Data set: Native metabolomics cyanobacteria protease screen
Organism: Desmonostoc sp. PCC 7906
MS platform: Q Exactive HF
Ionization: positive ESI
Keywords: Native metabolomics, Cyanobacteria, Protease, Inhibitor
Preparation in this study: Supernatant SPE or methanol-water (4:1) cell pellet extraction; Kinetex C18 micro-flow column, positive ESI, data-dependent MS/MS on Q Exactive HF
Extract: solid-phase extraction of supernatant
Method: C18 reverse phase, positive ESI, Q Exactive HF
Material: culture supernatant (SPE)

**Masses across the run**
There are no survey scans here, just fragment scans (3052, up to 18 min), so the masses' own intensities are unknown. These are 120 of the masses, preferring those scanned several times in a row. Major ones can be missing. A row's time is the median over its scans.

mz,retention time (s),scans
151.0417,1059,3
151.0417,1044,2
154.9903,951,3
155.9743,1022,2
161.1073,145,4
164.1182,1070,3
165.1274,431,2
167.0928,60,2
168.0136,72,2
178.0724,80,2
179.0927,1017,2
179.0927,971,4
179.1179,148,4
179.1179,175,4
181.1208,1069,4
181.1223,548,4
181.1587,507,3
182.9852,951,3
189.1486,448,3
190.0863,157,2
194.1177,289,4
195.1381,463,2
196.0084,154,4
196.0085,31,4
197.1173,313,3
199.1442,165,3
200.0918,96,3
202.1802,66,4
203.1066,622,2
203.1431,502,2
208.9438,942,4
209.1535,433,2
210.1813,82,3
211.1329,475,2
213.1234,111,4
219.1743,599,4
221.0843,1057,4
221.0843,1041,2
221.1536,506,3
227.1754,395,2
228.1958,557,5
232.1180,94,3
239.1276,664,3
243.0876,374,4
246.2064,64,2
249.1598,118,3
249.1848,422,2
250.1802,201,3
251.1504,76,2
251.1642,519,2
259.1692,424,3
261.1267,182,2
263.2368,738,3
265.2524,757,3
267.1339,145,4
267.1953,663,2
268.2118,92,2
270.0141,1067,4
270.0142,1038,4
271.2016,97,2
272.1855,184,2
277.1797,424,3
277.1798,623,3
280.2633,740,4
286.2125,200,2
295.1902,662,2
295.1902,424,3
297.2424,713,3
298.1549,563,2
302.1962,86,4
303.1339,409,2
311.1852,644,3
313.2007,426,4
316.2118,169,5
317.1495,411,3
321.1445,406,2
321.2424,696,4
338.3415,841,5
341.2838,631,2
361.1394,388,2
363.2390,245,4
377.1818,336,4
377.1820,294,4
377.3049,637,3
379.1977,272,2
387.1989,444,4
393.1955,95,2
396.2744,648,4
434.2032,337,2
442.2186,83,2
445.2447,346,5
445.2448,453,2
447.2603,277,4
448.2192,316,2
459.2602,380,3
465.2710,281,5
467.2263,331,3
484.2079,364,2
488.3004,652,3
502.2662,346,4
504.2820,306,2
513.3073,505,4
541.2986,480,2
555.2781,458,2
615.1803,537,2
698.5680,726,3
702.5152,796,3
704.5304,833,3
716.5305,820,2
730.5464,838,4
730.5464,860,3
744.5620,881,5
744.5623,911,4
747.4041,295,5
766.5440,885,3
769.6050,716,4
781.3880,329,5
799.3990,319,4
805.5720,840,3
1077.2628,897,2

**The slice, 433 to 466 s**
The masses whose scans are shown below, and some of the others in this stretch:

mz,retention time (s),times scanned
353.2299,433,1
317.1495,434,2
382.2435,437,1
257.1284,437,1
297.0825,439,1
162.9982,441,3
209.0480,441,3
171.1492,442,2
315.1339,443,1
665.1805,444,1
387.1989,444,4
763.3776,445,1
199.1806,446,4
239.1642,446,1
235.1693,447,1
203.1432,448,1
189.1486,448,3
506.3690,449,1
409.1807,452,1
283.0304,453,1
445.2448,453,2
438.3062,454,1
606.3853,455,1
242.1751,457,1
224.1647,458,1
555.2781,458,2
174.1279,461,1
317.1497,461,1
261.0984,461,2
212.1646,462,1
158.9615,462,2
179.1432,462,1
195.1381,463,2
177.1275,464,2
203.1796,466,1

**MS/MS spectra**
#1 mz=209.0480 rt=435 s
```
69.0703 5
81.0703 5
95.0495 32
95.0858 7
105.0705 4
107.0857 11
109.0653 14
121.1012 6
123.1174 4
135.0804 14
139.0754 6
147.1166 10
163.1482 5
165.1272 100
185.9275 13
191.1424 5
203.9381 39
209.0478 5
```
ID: Likely inorganic or metal-containing ion. A better scan would help confirm this.

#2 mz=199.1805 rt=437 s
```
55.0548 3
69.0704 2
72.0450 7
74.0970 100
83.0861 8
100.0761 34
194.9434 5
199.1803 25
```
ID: Likely formula C11H22N2O ([M+H]+, ion C11H23N2O+). Class: Organic carbonic acids and derivatives.
Ranked candidates for C11H22N2O [M+H]+:
  3-cyclohexyl-1,1-diethylurea, CCN(CC)C(=O)NC1CCCCC1 20%
  something else 80%
Peak formulas, by exact mass:
  72.0450 C3H6NO+
  74.0970 C4H12N+
  83.0861 C6H11+
  100.0761 C5H10NO+ (C6H13N lost)
  199.1803 C11H23N2O+ (precursor)

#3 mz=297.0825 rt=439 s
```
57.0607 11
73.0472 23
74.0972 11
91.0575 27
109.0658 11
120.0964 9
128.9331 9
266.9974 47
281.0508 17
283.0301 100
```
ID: Probably not a sample metabolite as such: iron adduct ion, FeC10H25O4S+.

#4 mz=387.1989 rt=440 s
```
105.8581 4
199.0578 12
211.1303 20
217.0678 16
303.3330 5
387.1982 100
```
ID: Likely formula C17H32O8 ([M+Na]+, ion C17H32NaO8+). Class: Fatty Acyls.
Peak formulas, by exact mass:
  199.0578 C7H12NaO5+
  211.1303 C10H20NaO3+
  217.0678 C7H14NaO6+
  387.1982 C17H32NaO8+ (precursor)

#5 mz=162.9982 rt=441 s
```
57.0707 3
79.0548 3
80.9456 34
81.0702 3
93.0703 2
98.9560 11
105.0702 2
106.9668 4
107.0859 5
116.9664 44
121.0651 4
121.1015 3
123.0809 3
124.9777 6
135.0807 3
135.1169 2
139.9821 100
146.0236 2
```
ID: Likely inorganic or metal-containing ion.

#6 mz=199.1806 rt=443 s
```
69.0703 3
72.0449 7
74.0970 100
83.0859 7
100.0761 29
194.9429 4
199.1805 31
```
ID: Likely formula C11H22N2O ([M+H]+, ion C11H23N2O+).
Ranked candidates for C11H22N2O [M+H]+:
  3-cyclohexyl-1,1-diethylurea, CCN(CC)C(=O)NC1CCCCC1 20%
  something else 80%
Peak formulas, by exact mass:
  72.0449 C3H6NO+
  74.0970 C4H12N+
  83.0859 C6H11+
  100.0761 C5H10NO+ (C6H13N lost)
  199.1805 C11H23N2O+ (precursor)

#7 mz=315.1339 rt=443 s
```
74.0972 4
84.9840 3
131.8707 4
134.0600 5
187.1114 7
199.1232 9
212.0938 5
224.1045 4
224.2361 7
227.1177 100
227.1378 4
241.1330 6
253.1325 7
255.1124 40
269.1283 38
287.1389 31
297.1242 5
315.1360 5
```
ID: Tentatively C=CC1=C(C)C(=O)NC1=Cc1[nH]c(C=O)c(CCC(=O)O)c1C or a related isomer (C17H18N2O4, [M+H]+). Class: Tetrapyrroles and derivatives.
Ranked candidates for C17H18N2O4 [M+H]+:
  C=CC1=C(C)C(=O)NC1=Cc1[nH]c(C=O)c(CCC(=O)O)c1C 30%
  C=CC1=C(C)C(=Cc2[nH]c(C=O)c(CCC(=O)O)c2C)NC1=O 23%
  something else 47%
Peak formulas, by exact mass:
  134.0600 C8H8NO+
  187.1114 C13H15O+
  199.1232 C13H15N2+
  227.1177 C14H15N2O+ (C3H4O3 lost)
  269.1283 C16H17N2O2+ (CH2O2 lost)
  287.1389 C16H19N2O3+ (CO lost)
  297.1242 C17H17N2O3+ (H2O lost)
  315.1360 C17H19N2O4+ (precursor)

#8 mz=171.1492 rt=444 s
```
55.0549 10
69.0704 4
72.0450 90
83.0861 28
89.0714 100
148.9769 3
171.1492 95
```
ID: Likely formula C9H18N2O ([M+H]+, ion C9H19N2O+).
Ranked candidates for C9H18N2O [M+H]+:
  3-Cyclohexyl-1,1-dimethylurea, CN(C)C(=O)NC1CCCCC1 28%
  something else 72%
Peak formulas, by exact mass:
  55.0549 C4H7+
  69.0704 C5H9+
  72.0450 C3H6NO+ (C6H13N lost)
  83.0861 C6H11+ (C3H8N2O lost)
  89.0714 C3H9N2O+ (C6H10 lost)
  171.1492 C9H19N2O+ (precursor)

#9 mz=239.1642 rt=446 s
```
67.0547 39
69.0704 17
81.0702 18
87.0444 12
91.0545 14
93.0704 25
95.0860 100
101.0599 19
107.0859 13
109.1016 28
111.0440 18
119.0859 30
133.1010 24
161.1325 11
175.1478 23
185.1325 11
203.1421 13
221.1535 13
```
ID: Ion formula C14H23O3+; adduct and structure open.
Peak formulas, by exact mass:
  67.0547 C5H7+
  69.0704 C5H9+
  81.0702 C6H9+
  87.0444 C4H7O2+
  91.0545 C7H7+
  93.0704 C7H9+
  95.0860 C7H11+
  101.0599 C5H9O2+
  107.0859 C8H11+
  109.1016 C8H13+
  111.0440 C6H7O2+
  119.0859 C9H11+
  133.1010 C10H13+
  161.1325 C12H17+ (C2H6O3 lost)
  175.1478 C13H19+ (CH2O2 + H2O lost)
  185.1325 C14H17+ (3 H2O lost)
  221.1535 C14H21O2+ (H2O lost)

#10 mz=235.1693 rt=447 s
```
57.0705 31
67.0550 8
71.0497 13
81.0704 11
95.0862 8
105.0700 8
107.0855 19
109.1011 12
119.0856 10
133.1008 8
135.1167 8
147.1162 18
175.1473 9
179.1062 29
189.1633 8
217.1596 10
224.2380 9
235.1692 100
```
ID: Likely formula C15H22O2 ([M+H]+, ion C15H23O2+). Class: Benzene and substituted derivatives.
Peak formulas, by exact mass:
  57.0705 C4H9+
  67.0550 C5H7+
  71.0497 C4H7O+
  81.0704 C6H9+
  95.0862 C7H11+
  105.0700 C8H9+
  107.0855 C8H11+
  109.1011 C8H13+
  119.0856 C9H11+
  133.1008 C10H13+
  135.1167 C10H15+
  179.1062 C11H15O2+ (C4H8 lost)
  217.1596 C15H21O+ (H2O lost)
  235.1692 C15H23O2+ (precursor)

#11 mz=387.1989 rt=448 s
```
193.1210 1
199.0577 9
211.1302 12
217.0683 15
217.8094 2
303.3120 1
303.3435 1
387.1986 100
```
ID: Likely formula C17H32O8 ([M+Na]+, ion C17H32NaO8+). Class: Fatty Acyls.
Peak formulas, by exact mass:
  193.1210 C10H18NaO2+
  199.0577 C7H12NaO5+
  211.1302 C10H20NaO3+
  217.0683 C7H14NaO6+
  387.1986 C17H32NaO8+ (precursor)

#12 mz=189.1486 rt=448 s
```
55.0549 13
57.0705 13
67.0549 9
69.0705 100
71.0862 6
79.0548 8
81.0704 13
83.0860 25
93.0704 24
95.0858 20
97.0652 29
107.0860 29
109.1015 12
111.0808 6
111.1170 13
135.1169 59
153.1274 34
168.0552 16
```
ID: Likely formula C10H20O3 ([M+H]+, ion C10H21O3+).
Ranked candidates for C10H20O3 [M+H]+:
  10-Hydroxydecanoic acid, O=C(O)CCCCCCCCCO 6%
  3-Hydroxydecanoic acid, CCCCCCCC(O)CC(=O)O 5%
  something else 89%
Peak formulas, by exact mass:
  55.0549 C4H7+
  57.0705 C4H9+
  67.0549 C5H7+
  69.0705 C5H9+
  71.0862 C5H11+
  79.0548 C6H7+
  81.0704 C6H9+
  83.0860 C6H11+
  93.0704 C7H9+
  95.0858 C7H11+
  97.0652 C6H9O+
  107.0860 C8H11+
  109.1015 C8H13+
  111.0808 C7H11O+
  111.1170 C8H15+ (C2H6O3 lost)
  135.1169 C10H15+ (3 H2O lost)
  153.1274 C10H17O+ (2 H2O lost)

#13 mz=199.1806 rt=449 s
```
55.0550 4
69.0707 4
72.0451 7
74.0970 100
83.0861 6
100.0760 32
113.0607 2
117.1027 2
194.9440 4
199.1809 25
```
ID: Likely formula C11H22N2O ([M+H]+, ion C11H23N2O+). Class: Organic carbonic acids and derivatives.
Ranked candidates for C11H22N2O [M+H]+:
  3-cyclohexyl-1,1-diethylurea, CCN(CC)C(=O)NC1CCCCC1 20%
  something else 80%
Peak formulas, by exact mass:
  72.0451 C3H6NO+
  74.0970 C4H12N+
  83.0861 C6H11+
  100.0760 C5H10NO+ (C6H13N lost)
  199.1809 C11H23N2O+ (precursor)

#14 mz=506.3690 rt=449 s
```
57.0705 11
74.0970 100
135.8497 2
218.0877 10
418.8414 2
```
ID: Low-mass fragments fit 74.0970 C4H12N+, 57.0705 C4H9+.

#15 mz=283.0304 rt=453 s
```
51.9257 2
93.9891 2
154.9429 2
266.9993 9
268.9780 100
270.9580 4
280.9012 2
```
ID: Likely inorganic or metal-containing ion.

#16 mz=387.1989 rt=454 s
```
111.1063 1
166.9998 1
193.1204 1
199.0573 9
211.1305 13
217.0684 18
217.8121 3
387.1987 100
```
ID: Likely formula C17H32O8 ([M+Na]+, ion C17H32NaO8+). Class: Fatty Acyls.
Peak formulas, by exact mass:
  193.1204 C10H18NaO2+
  199.0573 C7H12NaO5+
  211.1305 C10H20NaO3+
  217.0684 C7H14NaO6+
  387.1987 C17H32NaO8+ (precursor)

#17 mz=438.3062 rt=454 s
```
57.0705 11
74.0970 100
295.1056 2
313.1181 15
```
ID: Low-mass fragments fit 74.0970 C4H12N+, 57.0705 C4H9+. Tentative formulas, best first: C21H44NO8+ 0.73.

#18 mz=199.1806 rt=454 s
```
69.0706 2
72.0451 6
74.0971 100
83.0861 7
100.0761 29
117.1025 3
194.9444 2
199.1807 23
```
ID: Likely formula C11H22N2O ([M+H]+, ion C11H23N2O+). Class: Organic carbonic acids and derivatives.
Ranked candidates for C11H22N2O [M+H]+:
  3-cyclohexyl-1,1-diethylurea, CCN(CC)C(=O)NC1CCCCC1 20%
  something else 80%
Peak formulas, by exact mass:
  72.0451 C3H6NO+
  74.0971 C4H12N+
  83.0861 C6H11+
  100.0761 C5H10NO+ (C6H13N lost)
  199.1807 C11H23N2O+ (precursor)

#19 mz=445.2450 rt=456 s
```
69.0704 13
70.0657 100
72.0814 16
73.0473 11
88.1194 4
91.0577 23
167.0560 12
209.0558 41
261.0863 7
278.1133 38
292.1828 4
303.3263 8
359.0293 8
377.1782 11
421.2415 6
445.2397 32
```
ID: Tentatively deprenylmuscoride A, C=CC(C)(C)NC(C(=O)N1CCCC1c1nc(-c2nc(C(=O)O)c(C)o2)c(C)o1)C(C)C or a related isomer (C23H32N4O5, [M+H]+). Class: Carboxylic acids and derivatives.
Ranked candidates for C23H32N4O5 [M+H]+:
  deprenylmuscoride A, C=CC(C)(C)NC(C(=O)N1CCCC1c1nc(-c2nc(C(=O)O)c(C)o2)c(C)o1)C(C)C 34%
  CC(C)=CCNC(C(=O)N1CCCC1c1nc(-c2nc(C(=O)O)c(C)o2)c(C)o1)C(C)C (in silico) 4%
  something else 62%
Peak formulas, by exact mass:
  69.0704 C5H9+
  70.0657 C4H8N+
  72.0814 C4H10N+
  167.0560 C6H7N4O2+
  209.0558 C9H9N2O4+
  278.1133 C13H16N3O4+

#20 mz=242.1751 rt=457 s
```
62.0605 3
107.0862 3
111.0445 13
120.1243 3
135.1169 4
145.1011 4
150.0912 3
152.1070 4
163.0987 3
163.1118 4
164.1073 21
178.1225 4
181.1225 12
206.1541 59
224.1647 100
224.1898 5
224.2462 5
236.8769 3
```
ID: Likely formula C13H23NO3 ([M+H]+, ion C13H24NO3+).
Peak formulas, by exact mass:
  111.0445 C6H7O2+
  145.1011 C11H13+
  164.1073 C10H14NO+
  178.1225 C11H16NO+
  181.1225 C11H17O2+ (C2H7NO lost)
  206.1541 C13H20NO+ (2 H2O lost)
  224.1647 C13H22NO2+ (H2O lost)

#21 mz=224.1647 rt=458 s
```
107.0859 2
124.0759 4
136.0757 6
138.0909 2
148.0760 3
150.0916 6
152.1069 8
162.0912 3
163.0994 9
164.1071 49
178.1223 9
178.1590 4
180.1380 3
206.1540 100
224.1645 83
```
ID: Elutes with scan 20, and together they fit one molecule, C13H23NO3, as [M+H]+ there and [M+H-H2O]+ here. The ion is then C13H22NO2+.
Peak formulas, by exact mass:
  136.0757 C8H10NO+ (C5H12O lost)
  150.0916 C9H12NO+ (C4H10O lost)
  152.1069 C9H14NO+ (C4H8O lost)
  164.1071 C10H14NO+ (C3H8O lost)
  178.1223 C11H16NO+ (C2H6O lost)
  206.1540 C13H20NO+ (H2O lost)
  224.1645 C13H22NO2+ (precursor)

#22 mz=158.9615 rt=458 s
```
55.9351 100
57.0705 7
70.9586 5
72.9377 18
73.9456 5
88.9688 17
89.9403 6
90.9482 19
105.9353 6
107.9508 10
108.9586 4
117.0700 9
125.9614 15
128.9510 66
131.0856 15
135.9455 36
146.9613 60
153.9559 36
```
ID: Likely salt cluster ion.

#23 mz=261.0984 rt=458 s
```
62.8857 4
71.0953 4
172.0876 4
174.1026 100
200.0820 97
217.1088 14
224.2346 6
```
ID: Likely formula C12H12N4O3 ([M+H]+, ion C12H13N4O3+).
Peak formulas, by exact mass:
  174.1026 C10H12N3+ (C2HNO3 lost)
  200.0820 C11H10N3O+ (CH3NO2 lost)
  217.1088 C11H13N4O+ (CO2 lost)

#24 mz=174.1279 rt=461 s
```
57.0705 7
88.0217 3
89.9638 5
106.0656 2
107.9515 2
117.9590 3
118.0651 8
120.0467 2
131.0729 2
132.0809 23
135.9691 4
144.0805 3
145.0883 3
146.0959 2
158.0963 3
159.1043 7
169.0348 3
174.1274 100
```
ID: [M+H]+ of C12H15N; best candidate, uncertain: 2,2,4-Trimethyl-1,2-dihydroquinoline, CC1=CC(C)(C)Nc2ccccc21.
Ranked candidates for C12H15N [M+H]+:
  2,2,4-Trimethyl-1,2-dihydroquinoline, CC1=CC(C)(C)Nc2ccccc21 63%
  3-tert-butyl-1H-indole, CC(C)(C)c1c[nH]c2ccccc12 6%
  2-tert-butyl-3H-indole, CC(C)(C)C1=Nc2ccccc2C1 4%
  something else 27%
Peak formulas, by exact mass:
  57.0705 C4H9+
  106.0656 C7H8N+ (C5H8 lost)
  118.0651 C8H8N+ (C4H8 lost)
  132.0809 C9H10N+ (C3H6 lost)
  144.0805 C10H10N+ (C2H6 lost)
  145.0883 C10H11N+•
  146.0959 C10H12N+ (C2H4 lost)
  158.0963 C11H12N+ (CH4 lost)
  159.1043 C11H13N+•
  174.1274 C12H16N+ (precursor)

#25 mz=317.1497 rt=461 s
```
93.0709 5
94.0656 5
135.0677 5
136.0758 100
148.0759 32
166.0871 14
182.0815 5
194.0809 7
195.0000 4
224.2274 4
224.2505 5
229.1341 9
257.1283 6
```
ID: Likely formula C17H20N2O4 ([M+H]+, ion C17H21N2O4+). Class: Tetrapyrroles and derivatives.
Peak formulas, by exact mass:
  93.0709 C7H9+
  94.0656 C6H8N+
  136.0758 C8H10NO+
  148.0759 C9H10NO+
  166.0871 C9H12NO2+
  182.0815 C9H12NO3+
  194.0809 C10H12NO3+
  229.1341 C14H17N2O+ (C3H4O3 lost)
  257.1283 C15H17N2O2+ (C2H4O2 lost)

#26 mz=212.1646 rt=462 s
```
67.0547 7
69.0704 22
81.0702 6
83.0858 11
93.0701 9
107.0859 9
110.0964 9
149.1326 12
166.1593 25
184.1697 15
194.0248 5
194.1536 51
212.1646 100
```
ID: Ion formula C12H22NO2+; adduct and structure open. A better scan would help confirm this.
Ranked candidates:
  azacyclotridecane-2,13-dione, O=C1CCCCCCCCCCC(=O)N1 as [M+H]+ 14%
  12-amino-12-oxododecanoic acid, NC(=O)CCCCCCCCCCC(=O)O as [M+H-H2O]+ (in silico) 8%
  something else 78%
Peak formulas, by exact mass:
  67.0547 C5H7+
  69.0704 C5H9+
  81.0702 C6H9+
  83.0858 C6H11+
  93.0701 C7H9+
  107.0859 C8H11+
  110.0964 C7H12N+
  149.1326 C11H17+ (CH5NO2 lost)
  166.1593 C11H20N+ (CH2O2 lost)
  184.1697 C11H22NO+ (CO lost)
  194.1536 C12H20NO+ (H2O lost)
  212.1646 C12H22NO2+ (precursor)

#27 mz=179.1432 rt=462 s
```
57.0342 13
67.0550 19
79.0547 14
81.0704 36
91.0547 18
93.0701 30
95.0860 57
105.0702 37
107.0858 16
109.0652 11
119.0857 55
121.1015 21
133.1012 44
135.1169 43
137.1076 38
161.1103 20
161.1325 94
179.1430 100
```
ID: Ion formula C12H19O+; adduct and structure open.
Peak formulas, by exact mass:
  57.0342 C3H5O+
  67.0550 C5H7+
  79.0547 C6H7+
  81.0704 C6H9+ (C6H10O lost)
  91.0547 C7H7+ (C5H12O lost)
  93.0701 C7H9+ (C5H10O lost)
  95.0860 C7H11+ (C5H8O lost)
  105.0702 C8H9+ (C4H10O lost)
  107.0858 C8H11+ (C4H8O lost)
  109.0652 C7H9O+ (C5H10 lost)
  119.0857 C9H11+ (C3H8O lost)
  121.1015 C9H13+ (C3H6O lost)
  133.1012 C10H13+ (C2H6O lost)
  135.1169 C10H15+ (C2H4O lost)
  161.1325 C12H17+ (H2O lost)
  179.1430 C12H19O+ (precursor)

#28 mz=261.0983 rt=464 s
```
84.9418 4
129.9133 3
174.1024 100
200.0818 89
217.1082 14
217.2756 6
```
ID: Likely formula C12H12N4O3 ([M+H]+, ion C12H13N4O3+).
Peak formulas, by exact mass:
  174.1024 C10H12N3+ (C2HNO3 lost)
  200.0818 C11H10N3O+ (CH3NO2 lost)
  217.1082 C11H13N4O+ (CO2 lost)

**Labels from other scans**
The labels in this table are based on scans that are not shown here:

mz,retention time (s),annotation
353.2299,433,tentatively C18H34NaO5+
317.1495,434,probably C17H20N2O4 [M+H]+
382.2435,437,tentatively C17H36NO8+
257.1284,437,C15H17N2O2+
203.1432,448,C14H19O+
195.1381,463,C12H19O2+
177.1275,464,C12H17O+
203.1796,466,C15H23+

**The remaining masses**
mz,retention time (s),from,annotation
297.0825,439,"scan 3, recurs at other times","probably an iron adduct ion (perhaps background, or a peak's tail)"
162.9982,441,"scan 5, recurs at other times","probably an inorganic or metal-containing ion (perhaps background, or a peak's tail)"
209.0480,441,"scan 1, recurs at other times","probably an inorganic or metal-containing ion (perhaps background, or a peak's tail)"
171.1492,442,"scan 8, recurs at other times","probably C9H18N2O [M+H]+ (perhaps background, or a peak's tail)"
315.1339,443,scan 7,"tentatively C=CC1=C(C)C(=O)NC1=Cc1[nH]c(C=O)c(CCC(=O)O)c1C or an isomer, C17H18N2O4 [M+H]+"
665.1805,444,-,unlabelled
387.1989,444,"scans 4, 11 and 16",probably C17H32O8 [M+Na]+
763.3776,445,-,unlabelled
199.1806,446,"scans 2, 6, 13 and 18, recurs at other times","probably C11H22N2O [M+H]+ (perhaps background, or a peak's tail)"
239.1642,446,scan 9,C14H23O3+
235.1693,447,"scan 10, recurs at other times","probably C15H22O2 [M+H]+ (perhaps background, or a peak's tail)"
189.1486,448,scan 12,probably C10H20O3 [M+H]+
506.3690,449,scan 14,unlabelled
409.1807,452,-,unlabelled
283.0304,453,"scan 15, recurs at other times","probably an inorganic or metal-containing ion (perhaps background, or a peak's tail)"
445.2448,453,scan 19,"tentatively deprenylmuscoride A or an isomer, C23H32N4O5 [M+H]+"
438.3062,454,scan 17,unlabelled
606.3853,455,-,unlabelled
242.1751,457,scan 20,probably C13H23NO3 [M+H]+
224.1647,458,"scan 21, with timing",probably [M+H-H2O]+ of the molecule that gives 242.1751 (C13H23NO3)
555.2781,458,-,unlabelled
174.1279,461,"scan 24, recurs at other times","tentatively 2,2,4-Trimethyl-1,2-dihydroquinoline, C12H15N [M+H]+, usually a lab contaminant (perhaps background, or a peak's tail)"
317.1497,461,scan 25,probably C17H20N2O4 [M+H]+
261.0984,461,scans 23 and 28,probably C12H12N4O3 [M+H]+
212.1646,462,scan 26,probably C12H22NO2+
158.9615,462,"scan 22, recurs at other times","probably a salt cluster ion (perhaps background, or a peak's tail)"
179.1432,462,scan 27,C12H19O+

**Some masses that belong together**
- At 457 s, 2 masses probably come from one molecule, C13H23NO3: 242.1751 [M+H]+ and 224.1647 [M+H-H2O]+.